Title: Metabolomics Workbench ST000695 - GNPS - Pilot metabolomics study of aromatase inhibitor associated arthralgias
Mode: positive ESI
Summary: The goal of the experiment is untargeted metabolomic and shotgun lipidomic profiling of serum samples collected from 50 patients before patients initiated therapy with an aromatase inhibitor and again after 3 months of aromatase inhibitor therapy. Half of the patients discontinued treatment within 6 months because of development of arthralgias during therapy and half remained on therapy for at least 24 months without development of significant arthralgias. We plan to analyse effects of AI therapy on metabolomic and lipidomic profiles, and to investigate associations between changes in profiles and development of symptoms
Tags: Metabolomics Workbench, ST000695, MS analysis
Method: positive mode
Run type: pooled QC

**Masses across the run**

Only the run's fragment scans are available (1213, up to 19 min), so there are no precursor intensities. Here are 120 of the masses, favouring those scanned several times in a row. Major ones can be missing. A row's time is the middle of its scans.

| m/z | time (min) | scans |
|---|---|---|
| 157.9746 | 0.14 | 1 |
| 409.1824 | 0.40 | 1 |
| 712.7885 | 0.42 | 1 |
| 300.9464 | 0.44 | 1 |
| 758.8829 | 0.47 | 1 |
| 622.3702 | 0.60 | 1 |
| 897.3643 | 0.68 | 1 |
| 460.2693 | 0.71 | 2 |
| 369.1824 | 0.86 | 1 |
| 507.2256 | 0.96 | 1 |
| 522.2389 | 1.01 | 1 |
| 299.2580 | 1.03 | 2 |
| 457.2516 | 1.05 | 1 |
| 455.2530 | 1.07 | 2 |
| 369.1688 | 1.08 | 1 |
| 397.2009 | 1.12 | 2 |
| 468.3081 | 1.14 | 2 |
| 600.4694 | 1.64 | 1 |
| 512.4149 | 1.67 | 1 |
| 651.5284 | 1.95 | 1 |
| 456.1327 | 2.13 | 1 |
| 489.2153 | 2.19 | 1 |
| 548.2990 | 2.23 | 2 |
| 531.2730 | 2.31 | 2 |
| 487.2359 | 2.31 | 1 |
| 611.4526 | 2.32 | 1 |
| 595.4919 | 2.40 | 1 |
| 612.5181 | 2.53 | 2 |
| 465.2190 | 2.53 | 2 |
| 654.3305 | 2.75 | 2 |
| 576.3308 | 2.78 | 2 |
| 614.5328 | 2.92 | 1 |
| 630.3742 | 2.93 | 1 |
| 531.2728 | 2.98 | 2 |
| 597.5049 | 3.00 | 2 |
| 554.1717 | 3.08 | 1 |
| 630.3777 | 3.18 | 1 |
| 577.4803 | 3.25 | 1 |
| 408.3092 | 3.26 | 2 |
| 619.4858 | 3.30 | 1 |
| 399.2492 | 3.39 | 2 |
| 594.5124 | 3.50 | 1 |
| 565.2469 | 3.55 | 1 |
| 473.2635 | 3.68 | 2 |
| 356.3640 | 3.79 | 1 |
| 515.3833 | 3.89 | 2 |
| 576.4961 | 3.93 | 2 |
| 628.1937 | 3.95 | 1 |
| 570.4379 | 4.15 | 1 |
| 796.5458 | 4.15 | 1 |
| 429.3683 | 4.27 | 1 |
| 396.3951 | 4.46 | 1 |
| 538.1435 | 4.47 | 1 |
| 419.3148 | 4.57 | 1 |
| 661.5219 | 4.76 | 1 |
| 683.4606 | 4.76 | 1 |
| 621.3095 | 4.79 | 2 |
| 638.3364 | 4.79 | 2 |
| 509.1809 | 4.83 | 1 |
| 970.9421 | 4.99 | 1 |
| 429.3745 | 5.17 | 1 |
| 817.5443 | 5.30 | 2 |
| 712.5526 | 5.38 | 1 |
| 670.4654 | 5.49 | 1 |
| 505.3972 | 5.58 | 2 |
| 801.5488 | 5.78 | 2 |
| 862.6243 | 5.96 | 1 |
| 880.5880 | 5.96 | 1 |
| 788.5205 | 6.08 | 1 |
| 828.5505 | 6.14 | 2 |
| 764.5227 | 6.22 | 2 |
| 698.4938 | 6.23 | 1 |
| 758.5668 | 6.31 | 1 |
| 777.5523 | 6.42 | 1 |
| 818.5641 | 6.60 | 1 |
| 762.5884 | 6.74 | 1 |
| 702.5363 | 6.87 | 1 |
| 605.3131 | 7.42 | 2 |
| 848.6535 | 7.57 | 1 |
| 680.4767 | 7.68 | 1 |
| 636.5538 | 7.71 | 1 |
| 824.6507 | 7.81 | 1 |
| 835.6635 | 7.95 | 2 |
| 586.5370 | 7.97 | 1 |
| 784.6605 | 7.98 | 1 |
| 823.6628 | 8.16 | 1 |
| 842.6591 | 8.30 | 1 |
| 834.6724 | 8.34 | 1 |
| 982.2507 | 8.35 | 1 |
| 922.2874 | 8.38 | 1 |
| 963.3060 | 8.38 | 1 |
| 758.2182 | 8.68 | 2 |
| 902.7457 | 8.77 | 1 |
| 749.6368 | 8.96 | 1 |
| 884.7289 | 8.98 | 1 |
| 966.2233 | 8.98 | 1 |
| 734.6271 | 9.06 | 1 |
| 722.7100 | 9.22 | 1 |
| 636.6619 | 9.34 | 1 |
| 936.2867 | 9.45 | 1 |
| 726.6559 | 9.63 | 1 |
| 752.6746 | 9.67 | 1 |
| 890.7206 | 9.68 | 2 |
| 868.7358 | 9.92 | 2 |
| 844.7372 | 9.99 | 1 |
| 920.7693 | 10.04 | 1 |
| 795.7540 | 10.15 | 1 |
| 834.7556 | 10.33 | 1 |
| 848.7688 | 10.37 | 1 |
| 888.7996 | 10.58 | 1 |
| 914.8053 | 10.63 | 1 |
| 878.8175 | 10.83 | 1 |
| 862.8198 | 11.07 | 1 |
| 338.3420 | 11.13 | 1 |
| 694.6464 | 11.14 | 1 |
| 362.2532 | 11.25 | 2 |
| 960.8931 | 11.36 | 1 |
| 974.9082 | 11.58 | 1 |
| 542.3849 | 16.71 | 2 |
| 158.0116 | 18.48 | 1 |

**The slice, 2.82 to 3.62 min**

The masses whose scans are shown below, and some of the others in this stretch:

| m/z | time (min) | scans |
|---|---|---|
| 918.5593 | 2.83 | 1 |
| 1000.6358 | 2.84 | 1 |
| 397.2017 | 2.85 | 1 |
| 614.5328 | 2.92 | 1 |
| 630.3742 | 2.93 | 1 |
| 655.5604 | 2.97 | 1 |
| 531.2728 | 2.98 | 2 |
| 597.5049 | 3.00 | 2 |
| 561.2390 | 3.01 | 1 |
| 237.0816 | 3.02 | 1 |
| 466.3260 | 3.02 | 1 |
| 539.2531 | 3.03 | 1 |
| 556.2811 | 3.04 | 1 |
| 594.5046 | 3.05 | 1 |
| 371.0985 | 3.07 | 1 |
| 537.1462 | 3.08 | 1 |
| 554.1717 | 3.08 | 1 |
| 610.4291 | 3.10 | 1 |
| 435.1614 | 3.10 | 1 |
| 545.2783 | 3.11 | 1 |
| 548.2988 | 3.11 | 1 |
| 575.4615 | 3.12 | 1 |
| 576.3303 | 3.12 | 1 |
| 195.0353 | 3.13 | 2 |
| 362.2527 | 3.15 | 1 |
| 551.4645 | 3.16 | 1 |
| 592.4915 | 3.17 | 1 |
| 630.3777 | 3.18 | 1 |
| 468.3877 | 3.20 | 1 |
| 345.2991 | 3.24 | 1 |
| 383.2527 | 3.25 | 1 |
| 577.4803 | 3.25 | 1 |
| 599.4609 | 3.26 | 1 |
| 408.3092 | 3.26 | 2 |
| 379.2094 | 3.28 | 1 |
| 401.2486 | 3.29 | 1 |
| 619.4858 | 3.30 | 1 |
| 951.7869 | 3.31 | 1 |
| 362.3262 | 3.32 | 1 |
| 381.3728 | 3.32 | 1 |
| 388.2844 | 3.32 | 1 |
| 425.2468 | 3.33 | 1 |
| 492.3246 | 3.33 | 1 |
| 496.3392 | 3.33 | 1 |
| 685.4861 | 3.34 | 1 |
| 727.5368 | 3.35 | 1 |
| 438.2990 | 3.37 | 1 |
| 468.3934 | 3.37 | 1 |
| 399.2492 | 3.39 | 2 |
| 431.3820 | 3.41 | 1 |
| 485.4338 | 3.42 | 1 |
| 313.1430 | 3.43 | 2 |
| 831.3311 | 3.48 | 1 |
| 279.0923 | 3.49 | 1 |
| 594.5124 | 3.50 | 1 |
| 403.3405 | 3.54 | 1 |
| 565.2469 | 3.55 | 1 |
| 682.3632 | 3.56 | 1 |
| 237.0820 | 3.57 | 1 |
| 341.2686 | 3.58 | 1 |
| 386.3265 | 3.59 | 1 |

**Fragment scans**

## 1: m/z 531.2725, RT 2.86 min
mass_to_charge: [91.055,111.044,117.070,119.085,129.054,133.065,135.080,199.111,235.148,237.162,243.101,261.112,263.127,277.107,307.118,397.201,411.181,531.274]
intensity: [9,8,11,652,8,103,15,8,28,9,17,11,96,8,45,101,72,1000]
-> Best ion formula, uncertain: C33H39O6+. This ion alone may not settle the call.
Fragment ions:
- 531.274: C33H39O6+ (precursor)
- 411.181: C24H27O6+
- 397.201: C24H29O5+
- 307.118: C16H19O6+
- 263.127: C15H19O4+
- 235.148: C18H19+
- 133.065: C9H9O+
- 119.085: C9H11+

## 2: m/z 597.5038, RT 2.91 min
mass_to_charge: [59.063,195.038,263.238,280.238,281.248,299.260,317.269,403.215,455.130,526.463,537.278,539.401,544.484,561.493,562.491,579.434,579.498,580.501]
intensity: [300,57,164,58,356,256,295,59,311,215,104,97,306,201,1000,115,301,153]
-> Best ion formula, uncertain: C36H69O6+.
Fragment ions:
- 579.498: C36H67O5+ (loss of H2O)
- 561.493: C36H65O4+ (loss of 2 H2O)
- 544.484: C36H64O3+•
- 317.269: C18H37O4+
- 299.260: C18H35O3+
- 281.248: C18H33O2+
- 263.238: C18H31O+

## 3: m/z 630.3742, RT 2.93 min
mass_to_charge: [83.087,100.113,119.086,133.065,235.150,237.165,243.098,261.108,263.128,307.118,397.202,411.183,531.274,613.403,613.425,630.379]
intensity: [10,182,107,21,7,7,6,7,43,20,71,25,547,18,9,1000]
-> By mass alone: 119.086 C9H11+, 100.113 C6H14N+.

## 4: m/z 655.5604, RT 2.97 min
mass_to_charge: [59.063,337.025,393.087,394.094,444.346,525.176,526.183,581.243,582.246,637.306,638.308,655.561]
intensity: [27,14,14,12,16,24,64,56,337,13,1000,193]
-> Composition C38H75N2O6+; not identified further. This ion alone may not settle the call. Some main peaks are unassigned, so the spectrum may be mixed.

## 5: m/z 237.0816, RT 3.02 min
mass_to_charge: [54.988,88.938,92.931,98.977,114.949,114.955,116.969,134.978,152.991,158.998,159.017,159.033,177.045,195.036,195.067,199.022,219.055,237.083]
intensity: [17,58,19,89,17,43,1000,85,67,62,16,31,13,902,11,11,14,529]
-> Likely inorganic or metal-containing ion.

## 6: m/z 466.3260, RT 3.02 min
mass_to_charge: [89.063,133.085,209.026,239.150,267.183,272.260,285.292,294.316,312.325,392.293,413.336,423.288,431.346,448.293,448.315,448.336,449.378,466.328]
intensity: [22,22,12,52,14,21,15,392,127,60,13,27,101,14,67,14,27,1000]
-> C23H48NO6P, [M+H]+: LPE O-18:1 or an isomer (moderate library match).
Fragment ions:
- 466.328: C23H49NO6P+ (precursor)
- 312.325: C20H42NO+
- 294.316: C20H40N+

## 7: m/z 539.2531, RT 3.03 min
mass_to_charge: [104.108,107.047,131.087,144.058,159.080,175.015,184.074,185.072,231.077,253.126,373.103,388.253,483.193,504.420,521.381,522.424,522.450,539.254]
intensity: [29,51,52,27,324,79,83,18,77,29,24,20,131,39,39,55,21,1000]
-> Losses from the precursor: C4H8 to 483.193. By mass alone: 131.087 C10H11+, 104.108 C5H14NO+.

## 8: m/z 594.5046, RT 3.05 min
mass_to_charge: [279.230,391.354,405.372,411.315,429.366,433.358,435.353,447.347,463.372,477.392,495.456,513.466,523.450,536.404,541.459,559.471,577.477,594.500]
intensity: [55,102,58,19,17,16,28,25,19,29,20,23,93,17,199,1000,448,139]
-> Losses from the precursor: H2O + NH3 to 559.471. Ranked ion formulas (unconfirmed): C31H68N3O7+ 0.16.

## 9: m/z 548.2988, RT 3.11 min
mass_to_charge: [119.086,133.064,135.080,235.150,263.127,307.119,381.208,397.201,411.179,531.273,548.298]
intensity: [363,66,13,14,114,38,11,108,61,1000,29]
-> C33H42NO6+; most likely C33H38O6 as [M+NH4]+. No structure assigned.
Fragment ions:
- 548.298: C33H42NO6+ (precursor)
- 531.273: C33H39O6+ (loss of NH3)
- 411.179: C24H27O6+
- 397.201: C24H29O5+
- 263.127: C15H19O4+
- 133.064: C9H9O+
- 119.086: C9H11+

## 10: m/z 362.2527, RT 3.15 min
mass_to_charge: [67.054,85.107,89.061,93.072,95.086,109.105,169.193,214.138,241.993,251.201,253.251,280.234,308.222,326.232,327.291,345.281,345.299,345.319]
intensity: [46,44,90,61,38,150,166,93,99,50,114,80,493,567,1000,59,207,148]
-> Best ion formula, uncertain: C18H36NO6+. This scan alone may not settle the call.

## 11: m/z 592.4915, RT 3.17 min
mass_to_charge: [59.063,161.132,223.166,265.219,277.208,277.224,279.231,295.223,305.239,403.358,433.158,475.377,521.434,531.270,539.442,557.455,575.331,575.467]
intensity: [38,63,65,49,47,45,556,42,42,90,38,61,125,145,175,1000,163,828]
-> C36H66NO5+; most likely C36H62O5 as [M+NH4]+. No structure assigned.
Fragment ions:
- 575.467: C36H63O5+ (loss of NH3)
- 557.455: C36H61O4+ (loss of H2O + NH3)
- 521.434: C36H57O2+
- 475.377: C30H51O4+
- 403.358: C27H47O2+
- 279.231: C18H31O2+

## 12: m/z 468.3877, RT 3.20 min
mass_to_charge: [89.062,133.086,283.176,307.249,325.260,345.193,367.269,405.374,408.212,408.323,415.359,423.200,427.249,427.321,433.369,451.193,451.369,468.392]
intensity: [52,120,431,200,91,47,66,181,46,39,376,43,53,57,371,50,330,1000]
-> Best ion formula, uncertain: C24H54NO7+. The call may need more than this one scan.

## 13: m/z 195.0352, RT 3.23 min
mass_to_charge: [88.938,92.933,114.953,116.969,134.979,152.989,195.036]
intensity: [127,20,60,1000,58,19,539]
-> Likely inorganic or metal-containing ion.

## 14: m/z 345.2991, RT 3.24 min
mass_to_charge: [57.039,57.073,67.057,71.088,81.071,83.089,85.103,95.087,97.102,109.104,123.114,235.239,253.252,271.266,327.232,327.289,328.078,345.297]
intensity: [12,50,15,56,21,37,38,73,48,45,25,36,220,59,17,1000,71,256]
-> Tentatively the lipid MG 17:0 (C20H40O4, [M+H]+).
Fragment ions:
- 345.297: C20H41O4+ (precursor)
- 327.289: C20H39O3+ (loss of H2O)
- 271.266: C17H35O2+ (loss of C3H6O2)
- 253.252: C17H33O+ (loss of C3H8O3)
- 97.102: C7H13+
- 95.087: C7H11+

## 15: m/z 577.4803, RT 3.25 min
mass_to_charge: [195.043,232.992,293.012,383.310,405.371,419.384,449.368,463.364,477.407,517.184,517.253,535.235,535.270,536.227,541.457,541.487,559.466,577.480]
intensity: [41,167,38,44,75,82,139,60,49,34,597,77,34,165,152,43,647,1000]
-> Best ion formula, uncertain: C36H65O5+.

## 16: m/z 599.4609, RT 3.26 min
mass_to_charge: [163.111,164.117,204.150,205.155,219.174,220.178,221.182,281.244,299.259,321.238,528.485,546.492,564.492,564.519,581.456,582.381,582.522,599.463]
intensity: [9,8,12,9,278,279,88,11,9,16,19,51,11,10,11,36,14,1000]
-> Best ion formula, uncertain: C36H64NaO5+. This ion alone may not settle the call.

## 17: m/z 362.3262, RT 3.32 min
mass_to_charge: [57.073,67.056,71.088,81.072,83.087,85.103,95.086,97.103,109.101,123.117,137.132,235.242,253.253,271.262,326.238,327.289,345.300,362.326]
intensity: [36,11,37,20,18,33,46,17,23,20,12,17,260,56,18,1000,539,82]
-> Elutes with scan 14, and together they fit one molecule, C20H40O4, as [M+H]+ there and [M+NH4]+ here. Probably MG 17:0, C20H40O4, as [M+NH4]+.
Fragment ions:
- 362.326: C20H44NO4+ (precursor)
- 345.300: C20H41O4+ (loss of NH3)
- 327.289: C20H39O3+ (loss of H2O + NH3)
- 253.253: C17H33O+
- 95.086: C7H11+

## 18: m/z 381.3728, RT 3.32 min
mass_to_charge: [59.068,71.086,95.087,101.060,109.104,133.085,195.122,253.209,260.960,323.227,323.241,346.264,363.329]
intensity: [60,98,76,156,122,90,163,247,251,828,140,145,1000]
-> By mass alone: 95.087 C7H11+, 71.086 C5H11+.

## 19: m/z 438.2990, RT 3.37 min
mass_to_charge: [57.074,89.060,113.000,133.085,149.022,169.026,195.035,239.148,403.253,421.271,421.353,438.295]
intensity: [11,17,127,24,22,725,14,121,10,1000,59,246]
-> Ranked ion formulas (unconfirmed): C21H45NO6P+ 0.33.

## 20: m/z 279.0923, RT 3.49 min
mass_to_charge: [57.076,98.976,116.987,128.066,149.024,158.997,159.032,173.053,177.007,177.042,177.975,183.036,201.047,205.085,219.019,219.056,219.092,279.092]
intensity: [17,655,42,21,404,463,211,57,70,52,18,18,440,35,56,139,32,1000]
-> Composition C18H16OP+; not identified further. Some main peaks are unassigned, so the spectrum may be mixed.

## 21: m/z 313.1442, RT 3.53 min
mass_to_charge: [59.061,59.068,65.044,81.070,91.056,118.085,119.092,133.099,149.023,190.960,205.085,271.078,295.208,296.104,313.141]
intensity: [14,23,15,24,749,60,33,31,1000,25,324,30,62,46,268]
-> Best ion formula, uncertain: C19H21O4+. This scan alone may not settle the call.

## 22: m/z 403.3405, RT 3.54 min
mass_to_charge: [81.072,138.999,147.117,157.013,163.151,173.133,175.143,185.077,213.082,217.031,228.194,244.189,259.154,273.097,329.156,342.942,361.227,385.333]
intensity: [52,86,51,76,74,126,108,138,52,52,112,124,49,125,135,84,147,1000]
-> Best ion formula, uncertain: C23H47O5+.
Possible structures for C23H46O5 [M+H]+ (probability):
- [2-hydroxy-3-(2-hydroxyethoxy)propyl] octadecanoate, CCCCCCCCCCCCCCCCCC(=O)OCC(O)COCCO, p=8%
- [3-hydroxy-2,2-bis(hydroxymethyl)propyl] octadecanoate, CCCCCCCCCCCCCCCCCC(=O)OCC(CO)(CO)CO, p=8%
- 1,2,3-trihydroxypropyl icosanoate, CCCCCCCCCCCCCCCCCCCC(=O)OC(O)C(O)CO, p=5%
- not listed, p=79%
Fragment ions:
- 385.333: C23H45O4+ (loss of H2O)
- 173.133: C13H17+
- 147.117: C11H15+

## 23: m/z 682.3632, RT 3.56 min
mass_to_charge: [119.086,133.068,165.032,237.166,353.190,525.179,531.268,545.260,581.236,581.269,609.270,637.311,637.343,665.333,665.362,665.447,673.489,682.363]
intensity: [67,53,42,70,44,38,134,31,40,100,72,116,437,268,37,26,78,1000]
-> Losses from the precursor: CH3NO to 637.343, C2H7N to 637.311. By mass alone: 119.086 C9H11+.

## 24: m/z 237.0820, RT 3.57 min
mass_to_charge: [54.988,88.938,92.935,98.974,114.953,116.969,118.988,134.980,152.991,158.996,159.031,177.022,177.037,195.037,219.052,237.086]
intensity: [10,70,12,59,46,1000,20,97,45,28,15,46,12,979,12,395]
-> Likely inorganic or metal-containing ion.

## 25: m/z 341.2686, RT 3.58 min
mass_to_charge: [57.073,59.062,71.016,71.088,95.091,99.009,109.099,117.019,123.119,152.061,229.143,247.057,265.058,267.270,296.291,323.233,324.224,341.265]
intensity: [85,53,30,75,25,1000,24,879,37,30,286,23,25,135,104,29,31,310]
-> [M+H]+ of C20H36O4, probably Bis(2-ethylhexyl), CCCCC(CC)COC(=O)C=CC(=O)OCC(CC)CCCC.
Possible structures for C20H36O4 [M+H]+ (probability):
- Bis(2-ethylhexyl), CCCCC(CC)COC(=O)C=CC(=O)OCC(CC)CCCC, p=79%
- not listed, p=21%
Fragment ions:
- 267.270: C18H35O+ (loss of C2H2O3)
- 229.143: C12H21O4+ from *OC(=O)C=CC(=O)OCC(CC)CCCC
- 117.019: C4H5O4+
- 99.009: C4H3O3+

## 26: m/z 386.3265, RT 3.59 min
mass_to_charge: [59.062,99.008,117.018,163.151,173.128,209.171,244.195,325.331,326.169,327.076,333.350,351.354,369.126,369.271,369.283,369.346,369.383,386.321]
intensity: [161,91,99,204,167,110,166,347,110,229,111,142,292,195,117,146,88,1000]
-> By mass alone: 99.008 C4H3O3+.

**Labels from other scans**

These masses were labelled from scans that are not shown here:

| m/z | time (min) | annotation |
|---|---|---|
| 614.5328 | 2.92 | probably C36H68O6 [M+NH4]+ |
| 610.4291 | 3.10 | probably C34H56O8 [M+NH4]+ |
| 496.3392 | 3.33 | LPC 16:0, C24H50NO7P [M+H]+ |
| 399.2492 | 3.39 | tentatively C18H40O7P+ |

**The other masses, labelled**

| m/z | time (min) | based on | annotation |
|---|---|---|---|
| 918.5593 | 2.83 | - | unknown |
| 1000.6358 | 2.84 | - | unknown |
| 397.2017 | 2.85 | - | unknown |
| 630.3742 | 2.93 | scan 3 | unknown |
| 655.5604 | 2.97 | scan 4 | probably C38H75N2O6+ (the spectrum may be mixed) |
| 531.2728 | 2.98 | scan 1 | tentatively C33H39O6+ |
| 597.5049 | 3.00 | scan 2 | tentatively C36H69O6+ |
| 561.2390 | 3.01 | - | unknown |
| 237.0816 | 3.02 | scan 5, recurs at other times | probably an inorganic or metal-containing ion (perhaps background, or a peak's tail) |
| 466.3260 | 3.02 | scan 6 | tentatively LPE O-18:1 or an isomer, C23H48NO6P [M+H]+ |
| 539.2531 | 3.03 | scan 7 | unknown |
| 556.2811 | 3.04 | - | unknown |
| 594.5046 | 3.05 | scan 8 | unknown |
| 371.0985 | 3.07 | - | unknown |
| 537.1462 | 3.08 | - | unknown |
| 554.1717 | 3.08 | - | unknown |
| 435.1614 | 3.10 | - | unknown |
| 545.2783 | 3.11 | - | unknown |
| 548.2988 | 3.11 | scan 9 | probably C33H38O6 [M+NH4]+ |
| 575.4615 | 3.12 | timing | probably [M+H]+ of the molecule that gives 592.4915 (C36H62O5) |
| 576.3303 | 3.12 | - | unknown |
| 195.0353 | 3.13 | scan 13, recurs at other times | probably an inorganic or metal-containing ion (perhaps background, or a peak's tail) |
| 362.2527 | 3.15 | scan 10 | tentatively C18H36NO6+ |
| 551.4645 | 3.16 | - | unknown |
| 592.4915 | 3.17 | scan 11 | probably C36H62O5 [M+NH4]+ |
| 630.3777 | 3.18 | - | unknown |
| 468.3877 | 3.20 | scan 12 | tentatively C24H54NO7+ |
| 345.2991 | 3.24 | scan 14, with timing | probably [M+H]+ of the molecule that gives 362.3262 (likely MG 17:0) |
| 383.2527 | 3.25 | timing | probably [M+K]+ of the molecule that gives 362.3262 (likely MG 17:0) |
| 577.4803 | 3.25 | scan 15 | tentatively C36H65O5+ |
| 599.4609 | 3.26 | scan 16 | tentatively C36H64NaO5+ |
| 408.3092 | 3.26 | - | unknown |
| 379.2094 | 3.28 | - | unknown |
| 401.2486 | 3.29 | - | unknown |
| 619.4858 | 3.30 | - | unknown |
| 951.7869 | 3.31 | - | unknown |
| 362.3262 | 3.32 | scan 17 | likely MG 17:0, C20H40O4 [M+NH4]+ |
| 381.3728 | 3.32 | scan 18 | unknown |
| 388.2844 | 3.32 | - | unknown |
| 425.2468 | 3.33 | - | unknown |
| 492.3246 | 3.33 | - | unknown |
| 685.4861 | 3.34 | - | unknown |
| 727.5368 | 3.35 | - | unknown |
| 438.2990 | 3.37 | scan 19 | unknown |
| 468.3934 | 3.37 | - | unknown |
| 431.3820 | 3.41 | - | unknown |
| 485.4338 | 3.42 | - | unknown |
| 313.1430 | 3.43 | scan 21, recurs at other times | tentatively C19H21O4+ (perhaps background, or a peak's tail) |
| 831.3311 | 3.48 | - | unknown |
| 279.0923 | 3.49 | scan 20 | probably C18H16OP+ (the spectrum may be mixed) |
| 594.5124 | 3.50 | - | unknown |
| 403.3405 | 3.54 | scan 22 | tentatively C23H47O5+ |
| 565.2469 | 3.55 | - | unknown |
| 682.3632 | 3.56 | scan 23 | unknown |
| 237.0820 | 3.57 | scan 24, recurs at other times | probably an inorganic or metal-containing ion (perhaps background, or a peak's tail) |
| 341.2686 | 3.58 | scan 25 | likely Bis(2-ethylhexyl), C20H36O4 [M+H]+, usually a lab contaminant |
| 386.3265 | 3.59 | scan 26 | unknown |

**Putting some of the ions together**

- At 3.17 min, 2 masses probably come from one molecule, C36H62O5: 592.4915 [M+NH4]+ and 575.4615 [M+H]+.
- At 3.32 min, 3 masses probably come from one molecule, likely MG 17:0 (C20H40O4): 362.3262 [M+NH4]+, 345.2991 [M+H]+ and 383.2527 [M+K]+.